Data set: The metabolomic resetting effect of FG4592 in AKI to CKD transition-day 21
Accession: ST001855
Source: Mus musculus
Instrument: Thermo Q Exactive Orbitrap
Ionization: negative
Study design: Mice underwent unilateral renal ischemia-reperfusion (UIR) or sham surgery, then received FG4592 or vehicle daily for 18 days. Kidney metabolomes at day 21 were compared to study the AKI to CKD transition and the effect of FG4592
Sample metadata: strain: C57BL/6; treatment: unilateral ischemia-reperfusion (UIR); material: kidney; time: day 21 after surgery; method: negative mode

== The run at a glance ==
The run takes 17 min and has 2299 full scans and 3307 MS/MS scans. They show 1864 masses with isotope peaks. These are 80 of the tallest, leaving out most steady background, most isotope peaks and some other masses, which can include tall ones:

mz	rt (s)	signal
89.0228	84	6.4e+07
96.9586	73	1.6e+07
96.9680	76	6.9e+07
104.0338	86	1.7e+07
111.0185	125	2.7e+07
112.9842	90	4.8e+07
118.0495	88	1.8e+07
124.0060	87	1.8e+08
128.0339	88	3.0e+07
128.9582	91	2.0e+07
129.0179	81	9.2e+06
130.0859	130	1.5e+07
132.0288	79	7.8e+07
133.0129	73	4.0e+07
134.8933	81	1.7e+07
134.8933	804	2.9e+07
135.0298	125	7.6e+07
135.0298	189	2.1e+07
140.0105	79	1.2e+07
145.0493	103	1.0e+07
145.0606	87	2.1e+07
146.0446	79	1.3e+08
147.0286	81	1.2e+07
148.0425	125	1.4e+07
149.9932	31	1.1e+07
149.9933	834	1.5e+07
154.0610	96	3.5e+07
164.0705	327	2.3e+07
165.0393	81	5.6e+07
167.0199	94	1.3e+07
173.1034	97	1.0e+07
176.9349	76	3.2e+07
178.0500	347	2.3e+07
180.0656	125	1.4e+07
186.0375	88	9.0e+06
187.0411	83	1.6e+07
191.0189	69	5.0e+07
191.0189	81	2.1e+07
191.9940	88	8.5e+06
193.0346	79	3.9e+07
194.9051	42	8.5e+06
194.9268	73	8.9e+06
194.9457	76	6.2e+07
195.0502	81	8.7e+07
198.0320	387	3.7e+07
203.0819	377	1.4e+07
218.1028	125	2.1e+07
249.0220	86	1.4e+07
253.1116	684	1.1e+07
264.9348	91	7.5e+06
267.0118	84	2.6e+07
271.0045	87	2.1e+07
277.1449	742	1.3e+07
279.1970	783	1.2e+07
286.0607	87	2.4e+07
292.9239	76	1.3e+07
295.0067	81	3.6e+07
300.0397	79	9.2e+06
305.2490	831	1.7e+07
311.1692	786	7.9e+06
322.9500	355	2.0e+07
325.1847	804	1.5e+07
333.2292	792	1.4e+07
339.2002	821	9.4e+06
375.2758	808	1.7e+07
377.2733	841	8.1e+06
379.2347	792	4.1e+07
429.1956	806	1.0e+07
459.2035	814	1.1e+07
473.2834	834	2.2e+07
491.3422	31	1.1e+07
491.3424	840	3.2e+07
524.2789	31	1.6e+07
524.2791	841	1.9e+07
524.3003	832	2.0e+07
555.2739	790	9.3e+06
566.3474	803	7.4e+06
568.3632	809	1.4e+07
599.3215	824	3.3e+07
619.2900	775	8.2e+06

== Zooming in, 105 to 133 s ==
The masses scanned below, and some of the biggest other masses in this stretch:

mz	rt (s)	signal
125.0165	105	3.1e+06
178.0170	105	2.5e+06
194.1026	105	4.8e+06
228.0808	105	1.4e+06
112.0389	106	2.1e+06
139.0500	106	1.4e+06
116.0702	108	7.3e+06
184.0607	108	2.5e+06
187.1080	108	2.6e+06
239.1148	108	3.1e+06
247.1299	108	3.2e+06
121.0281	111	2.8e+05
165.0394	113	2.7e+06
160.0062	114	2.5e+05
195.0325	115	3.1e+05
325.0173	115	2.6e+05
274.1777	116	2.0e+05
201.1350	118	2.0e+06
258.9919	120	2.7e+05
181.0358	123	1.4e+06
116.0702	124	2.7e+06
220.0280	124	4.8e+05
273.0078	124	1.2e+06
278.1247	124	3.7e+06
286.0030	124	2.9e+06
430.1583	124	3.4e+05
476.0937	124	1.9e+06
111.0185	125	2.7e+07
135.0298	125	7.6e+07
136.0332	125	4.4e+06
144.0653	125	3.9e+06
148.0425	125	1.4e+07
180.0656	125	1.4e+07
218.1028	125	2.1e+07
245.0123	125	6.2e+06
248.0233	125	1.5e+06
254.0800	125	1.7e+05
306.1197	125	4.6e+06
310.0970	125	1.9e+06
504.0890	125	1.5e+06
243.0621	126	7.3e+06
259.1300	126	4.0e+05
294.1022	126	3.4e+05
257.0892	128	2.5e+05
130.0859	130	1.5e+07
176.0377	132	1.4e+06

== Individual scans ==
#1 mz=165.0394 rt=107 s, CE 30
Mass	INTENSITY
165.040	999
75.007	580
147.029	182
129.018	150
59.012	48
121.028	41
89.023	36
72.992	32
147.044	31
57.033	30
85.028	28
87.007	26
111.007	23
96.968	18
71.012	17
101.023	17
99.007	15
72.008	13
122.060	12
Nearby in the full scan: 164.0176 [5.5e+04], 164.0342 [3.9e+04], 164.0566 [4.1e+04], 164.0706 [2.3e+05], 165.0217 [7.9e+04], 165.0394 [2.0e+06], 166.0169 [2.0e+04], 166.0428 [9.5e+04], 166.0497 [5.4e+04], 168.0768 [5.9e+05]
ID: [M-H]- of C5H10O6, probably Xylonic acid, O=C(O)C(O)C(O)C(O)CO. Likely class: Organooxygen compounds.
Annotated peaks:
165.040 C5H9O6- (precursor)
147.029 C5H7O5- (H2O lost)
129.018 C5H5O4- (2 H2O lost)
89.023 C3H5O3- (C2H4O3 lost)
87.007 C3H3O3- (C2H6O3 lost)
85.028 C4H5O2- (CH4O4 lost)
75.007 C2H3O3- (C3H6O3 lost)
72.992 C2HO3- (C3H8O3 lost)
59.012 C2H3O2- acetate or sugar cross-ring ion
57.033 C3H5O-
Chance of each structure for C5H10O6 [M-H]-:
0.77 Xylonic acid, O=C(O)C(O)C(O)C(O)CO
0.23 none of these

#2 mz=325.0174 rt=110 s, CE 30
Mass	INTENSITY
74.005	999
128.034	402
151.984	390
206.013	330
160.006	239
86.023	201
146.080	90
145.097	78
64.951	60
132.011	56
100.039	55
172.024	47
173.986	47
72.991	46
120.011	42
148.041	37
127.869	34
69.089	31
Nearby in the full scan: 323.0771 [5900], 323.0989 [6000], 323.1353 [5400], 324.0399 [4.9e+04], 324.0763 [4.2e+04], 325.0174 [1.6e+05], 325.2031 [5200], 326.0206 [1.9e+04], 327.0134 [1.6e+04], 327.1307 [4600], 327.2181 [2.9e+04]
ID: C9H13N2O7S2-; most likely C9H14N2O7S2 as [M-H]-. No structure assigned. Likely class: Carboxylic acids and derivatives.
Annotated peaks:
173.986 C5H4NO4S-
160.006 C5H6NO3S-
151.984 C3H6NO2S2-
146.080 C6H12NO3-
145.097 C6H13N2O2-
132.011 C4H6NO2S-
128.034 C5H6NO3-
120.011 C3H6NO2S-
100.039 C4H6NO2-
86.023 C3H4NO2-
74.005 C2H4NS-
64.951 HS2-
Chance of each structure for C9H14N2O7S2 [M-H]-:
0.13 COC(=O)C(=O)NC(CSSCC(N)C(=O)O)C(=O)O (in silico)
0.03 COC(=O)C(CSSCC(N)C(=O)O)NC(=O)C(=O)O (in silico)
0.84 none of these

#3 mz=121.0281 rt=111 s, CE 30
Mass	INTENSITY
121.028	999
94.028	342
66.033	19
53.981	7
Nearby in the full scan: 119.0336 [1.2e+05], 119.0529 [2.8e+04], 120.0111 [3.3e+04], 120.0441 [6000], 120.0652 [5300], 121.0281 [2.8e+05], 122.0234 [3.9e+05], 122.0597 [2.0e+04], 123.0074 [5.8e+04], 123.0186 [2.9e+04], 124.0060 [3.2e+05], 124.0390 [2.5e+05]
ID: Ion formula probably C7H5O2-.

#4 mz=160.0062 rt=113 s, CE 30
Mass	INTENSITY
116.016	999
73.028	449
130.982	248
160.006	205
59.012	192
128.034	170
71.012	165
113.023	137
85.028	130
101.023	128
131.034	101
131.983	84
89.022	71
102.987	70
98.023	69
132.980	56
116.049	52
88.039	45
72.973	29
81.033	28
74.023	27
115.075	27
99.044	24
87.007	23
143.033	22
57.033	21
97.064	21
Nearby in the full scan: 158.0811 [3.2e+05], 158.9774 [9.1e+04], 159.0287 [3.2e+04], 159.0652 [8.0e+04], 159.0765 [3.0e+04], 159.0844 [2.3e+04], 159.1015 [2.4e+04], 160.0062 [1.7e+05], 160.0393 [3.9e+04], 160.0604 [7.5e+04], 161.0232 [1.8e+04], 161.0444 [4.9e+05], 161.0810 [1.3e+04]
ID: Appears at about the same time as scan 2, which has this ion among its fragments, so it may be a piece formed before the scan. From this scan alone: Ion formula probably C5H6NO3S-. This ion alone may not settle the call.
Annotated peaks:
160.006 C5H6NO3S- (precursor)
128.034 C5H6NO3- (S lost)
116.016 C4H6NOS- (CO2 lost)
113.023 C5H5O3- (HNS lost)
101.023 C4H5O3- (CHNS lost)
98.023 C4H4NO2- (CH2OS lost)
89.022 C3H5O3- (C2HNS lost)
88.039 C3H6NO2- (C2OS lost)
85.028 C4H5O2- (CHNOS lost)
73.028 C3H5O2- (C2HNOS lost)
71.012 C3H3O2- (C2H3NOS lost)
59.012 C2H3O2-

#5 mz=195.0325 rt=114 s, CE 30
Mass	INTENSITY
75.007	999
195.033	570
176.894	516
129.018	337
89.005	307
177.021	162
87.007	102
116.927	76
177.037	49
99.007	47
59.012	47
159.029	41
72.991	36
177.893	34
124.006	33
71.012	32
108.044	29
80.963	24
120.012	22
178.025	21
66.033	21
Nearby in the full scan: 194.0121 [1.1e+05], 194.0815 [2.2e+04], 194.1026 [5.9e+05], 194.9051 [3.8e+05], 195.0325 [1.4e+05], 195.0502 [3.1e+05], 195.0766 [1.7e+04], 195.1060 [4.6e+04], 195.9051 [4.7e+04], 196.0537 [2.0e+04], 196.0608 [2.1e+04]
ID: C6H11O5S-; most likely C6H12O5S as [M-H]-. No structure assigned.
Annotated peaks:
195.033 C6H11O5S- (precursor)
177.021 C6H9O4S- (H2O lost)
159.029 C6H7O5-
129.018 C5H5O4-
99.007 C4H3O3-
89.005 C3H5OS-
87.007 C3H3O3-
75.007 C2H3O3-
59.012 C2H3O2-
Chance of each structure for C6H12O5S [M-H]-:
0.17 CSCC(O)C(O)C(O)C(=O)O (in silico)
0.04 6-methylsulfanyloxane-2,3,4,5-tetrol, CSC1OC(O)C(O)C(O)C1O
0.04 S-methyl (2R,3R,4R)-2,3,4,5-tetrahydroxypentanethioate, CSC(=O)C(O)C(O)C(O)CO
0.75 none of these

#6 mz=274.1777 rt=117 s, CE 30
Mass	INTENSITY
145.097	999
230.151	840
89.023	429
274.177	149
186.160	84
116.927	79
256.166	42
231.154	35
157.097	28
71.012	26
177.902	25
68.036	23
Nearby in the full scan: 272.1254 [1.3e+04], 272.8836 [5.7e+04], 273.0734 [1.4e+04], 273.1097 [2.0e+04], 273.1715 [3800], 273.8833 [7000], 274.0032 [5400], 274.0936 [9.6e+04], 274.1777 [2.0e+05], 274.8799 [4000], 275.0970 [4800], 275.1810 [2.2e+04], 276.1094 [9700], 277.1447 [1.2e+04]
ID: C12H24N3O4-; most likely C12H25N3O4 as [M-H]-. No structure assigned. Likely class: Carboxylic acids and derivatives.
Annotated peaks:
274.177 C12H24N3O4- (precursor)
186.160 C9H20N3O- (C3H4O3 lost)
145.097 C6H13N2O2-
89.023 C3H5O3-

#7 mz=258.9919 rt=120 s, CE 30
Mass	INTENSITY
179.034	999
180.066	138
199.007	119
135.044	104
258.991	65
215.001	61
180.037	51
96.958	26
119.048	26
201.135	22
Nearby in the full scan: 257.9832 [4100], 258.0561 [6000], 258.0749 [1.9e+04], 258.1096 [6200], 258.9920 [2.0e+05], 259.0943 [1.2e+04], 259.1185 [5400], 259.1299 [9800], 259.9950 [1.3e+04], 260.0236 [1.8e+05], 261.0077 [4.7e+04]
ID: C9H7O7S-; most likely C9H8O7S as [M-H]-. No structure assigned.
Annotated peaks:
258.991 C9H7O7S- (precursor)
215.001 C8H7O5S- (CO2 lost)
179.034 C9H7O4- (SO3 lost)
135.044 C8H7O2-
Chance of each structure for C9H8O7S [M-H]-:
0.17 caffeic acid 3-sulfate, O=C(O)C=Cc1ccc(O)c(OS(=O)(=O)O)c1
0.17 Caffeic acid 4-O-sulfate, O=C(O)C=Cc1ccc(OS(=O)(=O)O)c(O)c1
0.66 none of these

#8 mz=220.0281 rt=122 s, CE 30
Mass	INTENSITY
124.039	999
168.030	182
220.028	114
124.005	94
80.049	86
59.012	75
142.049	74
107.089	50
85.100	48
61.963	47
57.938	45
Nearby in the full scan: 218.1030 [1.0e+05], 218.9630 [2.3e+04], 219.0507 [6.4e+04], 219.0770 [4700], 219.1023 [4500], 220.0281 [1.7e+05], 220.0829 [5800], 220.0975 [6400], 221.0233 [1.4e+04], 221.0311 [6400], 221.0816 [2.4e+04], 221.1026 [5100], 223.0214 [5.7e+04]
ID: C7H10NO5S-; most likely C7H11NO5S as [M-H]-. No structure assigned. Likely class: Carboxylic acids and derivatives.
Annotated peaks:
220.028 C7H10NO5S- (precursor)
168.030 C7H6NO4-
142.049 C6H8NO3- (CH2O2S lost)
124.039 C6H6NO2- (CH4O3S lost)
124.005 C2H6NO3S- (C5H4O2 lost)
80.049 C5H6N-
59.012 C2H3O2-
Chance of each structure for C7H11NO5S [M-H]-:
0.08 O=C(O)CCC(=O)NC(CS)C(=O)O (in silico)
0.03 O=C1OC(O)(CNCCS)C(O)=C1O
0.89 none of these

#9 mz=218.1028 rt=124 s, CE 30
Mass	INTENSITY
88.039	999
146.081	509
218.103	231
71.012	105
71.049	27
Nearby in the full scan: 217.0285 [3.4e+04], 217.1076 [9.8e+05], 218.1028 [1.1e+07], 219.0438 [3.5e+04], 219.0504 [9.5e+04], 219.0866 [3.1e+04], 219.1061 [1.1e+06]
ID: pantothenic acid, C9H17NO5, [M-H]-, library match (level 2). SMILES CC(C)(CO)C(O)C(=O)NCCC(=O)O Stereochemistry is not determined. Class: Organooxygen compounds.
Annotated peaks:
218.103 C9H16NO5- (precursor)
146.081 C6H12NO3- (piece *NC(=O)C(O)C(C)(C)CO)
88.039 C3H6NO2-
71.049 C4H7O- (piece *C(C)(C)CO)
71.012 C3H3O2-

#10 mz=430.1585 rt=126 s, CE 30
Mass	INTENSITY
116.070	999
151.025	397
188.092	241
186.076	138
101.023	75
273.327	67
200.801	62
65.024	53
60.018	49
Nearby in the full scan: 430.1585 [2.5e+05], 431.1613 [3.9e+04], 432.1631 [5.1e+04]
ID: Small ions: 116.070 C5H10NO2-, 101.023 C4H5O3-. Tentative formulas, best first: C21H24N3O7-, score 0.11. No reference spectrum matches.

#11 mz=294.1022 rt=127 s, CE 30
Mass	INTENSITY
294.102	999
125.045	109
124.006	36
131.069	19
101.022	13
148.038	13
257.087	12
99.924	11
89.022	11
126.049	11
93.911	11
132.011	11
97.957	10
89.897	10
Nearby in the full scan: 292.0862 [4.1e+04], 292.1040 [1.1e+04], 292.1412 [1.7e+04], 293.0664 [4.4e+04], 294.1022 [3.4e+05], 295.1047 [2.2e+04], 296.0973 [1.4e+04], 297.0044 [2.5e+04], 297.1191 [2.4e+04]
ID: Small ions: 89.022 C3H5O3-. Tentative formulas, best first: C11H20NO6S-, score 0.33. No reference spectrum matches.

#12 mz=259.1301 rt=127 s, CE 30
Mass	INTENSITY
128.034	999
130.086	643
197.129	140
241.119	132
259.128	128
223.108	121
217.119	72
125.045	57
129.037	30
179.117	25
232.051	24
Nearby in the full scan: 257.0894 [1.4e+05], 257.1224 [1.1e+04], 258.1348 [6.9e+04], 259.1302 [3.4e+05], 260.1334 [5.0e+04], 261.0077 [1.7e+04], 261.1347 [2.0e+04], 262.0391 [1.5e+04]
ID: Composition C11H19N2O5-; not identified further. Likely class: Carboxylic acids and derivatives.
Annotated peaks:
259.128 C11H19N2O5- (precursor)
223.108 C11H15N2O3- (2 H2O lost)
217.119 C9H17N2O4- (C2H2O lost)
197.129 C10H17N2O2- (CH2O3 lost)
130.086 C6H12NO2-
128.034 C5H6NO3-
125.045 C3H9O5-

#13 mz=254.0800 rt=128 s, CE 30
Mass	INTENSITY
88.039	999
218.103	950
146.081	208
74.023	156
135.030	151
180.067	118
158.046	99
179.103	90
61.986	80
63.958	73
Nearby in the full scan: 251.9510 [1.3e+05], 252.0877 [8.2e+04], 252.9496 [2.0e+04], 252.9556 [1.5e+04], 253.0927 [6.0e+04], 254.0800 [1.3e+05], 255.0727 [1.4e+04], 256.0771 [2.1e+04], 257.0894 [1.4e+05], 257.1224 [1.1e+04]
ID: Appears at about the same time as scan 9, and the two masses fit one molecule, C9H17NO5, as [M-H]- there and [M+Cl]- here. [M+Cl]- of C9H17NO5: pantothenic acid, CC(C)(CO)C(O)C(=O)NCCC(=O)O, or an isomer much like it.
Annotated peaks:
218.103 C9H16NO5- (HCl lost)
146.081 C6H12NO3-
135.030 C4H7O5-
88.039 C3H6NO2-
74.023 C2H4NO2-
Chance of each structure for C9H17NO5 [M+Cl]-:
0.47 pantothenic acid, CC(C)(CO)C(O)C(=O)NCCC(=O)O
0.53 none of these

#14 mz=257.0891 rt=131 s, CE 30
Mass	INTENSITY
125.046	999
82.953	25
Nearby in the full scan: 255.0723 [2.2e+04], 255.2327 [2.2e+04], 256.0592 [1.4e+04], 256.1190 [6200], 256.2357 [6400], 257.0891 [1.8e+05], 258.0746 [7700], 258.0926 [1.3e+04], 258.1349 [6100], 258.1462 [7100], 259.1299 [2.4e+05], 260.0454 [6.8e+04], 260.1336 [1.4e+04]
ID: Ion formula probably C9H13N4O5-.
Annotated peaks:
125.046 C4H5N4O-
Chance of each structure for C9H14N4O5 [M-H]-:
0.47 Acadesine, NC(=O)c1ncn(C2OC(CO)C(O)C2O)c1N
0.53 none of these

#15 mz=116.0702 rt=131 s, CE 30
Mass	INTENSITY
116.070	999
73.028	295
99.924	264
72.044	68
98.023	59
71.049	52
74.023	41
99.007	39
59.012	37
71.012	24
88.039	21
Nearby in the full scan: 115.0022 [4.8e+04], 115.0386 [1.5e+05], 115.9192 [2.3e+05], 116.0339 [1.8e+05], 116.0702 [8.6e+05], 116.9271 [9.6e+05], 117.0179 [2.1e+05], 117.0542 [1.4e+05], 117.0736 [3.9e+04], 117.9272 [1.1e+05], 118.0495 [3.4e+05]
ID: [M-H]- of C5H11NO2; a weak lead is VALINE, CC(C)C(N)C(=O)O or something close to it. Likely class: Carboxylic acids and derivatives.
Annotated peaks:
116.070 C5H10NO2- (precursor)
88.039 C3H6NO2- (C2H4 lost)
74.023 C2H4NO2- (C3H6 lost)
73.028 C3H5O2- (C2H5N lost)
72.044 C3H6NO- (C2H4O lost)
71.049 C4H7O- (CH3NO lost)
71.012 C3H3O2- (C2H7N lost)
59.012 C2H3O2- (C3H7N lost)
Chance of each structure for C5H11NO2 [M-H]-:
0.26 VALINE, CC(C)C(N)C(=O)O
0.03 Norvaline, CCCC(N)C(=O)O
0.71 none of these

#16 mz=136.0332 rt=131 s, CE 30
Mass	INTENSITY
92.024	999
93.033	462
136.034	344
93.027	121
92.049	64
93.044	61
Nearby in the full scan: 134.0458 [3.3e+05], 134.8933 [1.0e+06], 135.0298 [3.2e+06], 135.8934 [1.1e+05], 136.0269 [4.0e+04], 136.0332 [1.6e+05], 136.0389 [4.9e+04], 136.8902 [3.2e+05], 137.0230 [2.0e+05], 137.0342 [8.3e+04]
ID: Composition C5H3N4O-; not identified further. Likely class: Imidazopyrimidines. The selected precursor is its M+1 isotope peak. The spectrum may be mixed.

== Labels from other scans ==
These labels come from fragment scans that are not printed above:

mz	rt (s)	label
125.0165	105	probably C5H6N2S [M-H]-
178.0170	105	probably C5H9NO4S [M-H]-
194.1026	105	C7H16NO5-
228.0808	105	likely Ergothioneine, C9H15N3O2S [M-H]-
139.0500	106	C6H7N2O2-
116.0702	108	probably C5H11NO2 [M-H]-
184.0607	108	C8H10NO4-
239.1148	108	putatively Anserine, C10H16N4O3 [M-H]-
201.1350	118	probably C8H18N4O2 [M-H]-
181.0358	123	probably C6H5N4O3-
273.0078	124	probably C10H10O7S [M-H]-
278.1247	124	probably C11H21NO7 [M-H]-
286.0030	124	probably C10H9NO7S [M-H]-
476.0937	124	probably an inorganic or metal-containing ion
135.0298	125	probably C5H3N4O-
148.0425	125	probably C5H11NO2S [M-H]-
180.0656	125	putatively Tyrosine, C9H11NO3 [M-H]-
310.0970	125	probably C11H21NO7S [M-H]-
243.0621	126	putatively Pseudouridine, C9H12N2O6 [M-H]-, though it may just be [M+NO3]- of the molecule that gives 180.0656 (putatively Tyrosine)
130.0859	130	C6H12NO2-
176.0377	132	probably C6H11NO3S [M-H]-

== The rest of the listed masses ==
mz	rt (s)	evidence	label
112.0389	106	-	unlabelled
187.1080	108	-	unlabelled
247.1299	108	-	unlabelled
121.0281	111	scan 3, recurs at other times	tentatively C7H5O2- (perhaps background, or a peak's tail)
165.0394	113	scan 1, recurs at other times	likely Xylonic acid, C5H10O6 [M-H]- (perhaps background, or a peak's tail)
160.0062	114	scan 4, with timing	C5H6NO3S-, probably an in-source fragment of the molecule that gives 325.0173 (C9H14N2O7S2)
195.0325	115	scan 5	probably C6H12O5S [M-H]-
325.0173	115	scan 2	probably C9H14N2O7S2 [M-H]-
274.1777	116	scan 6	probably C12H25N3O4 [M-H]-
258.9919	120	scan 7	probably C9H8O7S [M-H]-
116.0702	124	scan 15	tentatively VALINE or an isomer, C5H11NO2 [M-H]-
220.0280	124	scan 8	probably C7H11NO5S [M-H]-
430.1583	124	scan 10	unlabelled
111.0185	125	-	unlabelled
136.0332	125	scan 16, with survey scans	probably an isotope peak of 135.0298
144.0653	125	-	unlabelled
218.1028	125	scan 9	putatively pantothenic acid, C9H17NO5 [M-H]-
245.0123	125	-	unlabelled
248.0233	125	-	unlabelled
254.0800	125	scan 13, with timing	probably [M+Cl]- of the molecule that gives 218.1028 (putatively pantothenic acid)
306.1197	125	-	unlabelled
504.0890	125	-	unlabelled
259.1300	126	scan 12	C11H19N2O5-
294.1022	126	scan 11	unlabelled
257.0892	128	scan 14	tentatively C9H13N4O5-

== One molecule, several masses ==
- At 115 s, 2 masses probably come from one molecule, C9H14N2O7S2: 325.0173 [M-H]- and 160.0062 fragment.
- At 125 s, 2 masses probably come from one molecule, putatively pantothenic acid (C9H17NO5): 218.1028 [M-H]- and 254.0800 [M+Cl]-.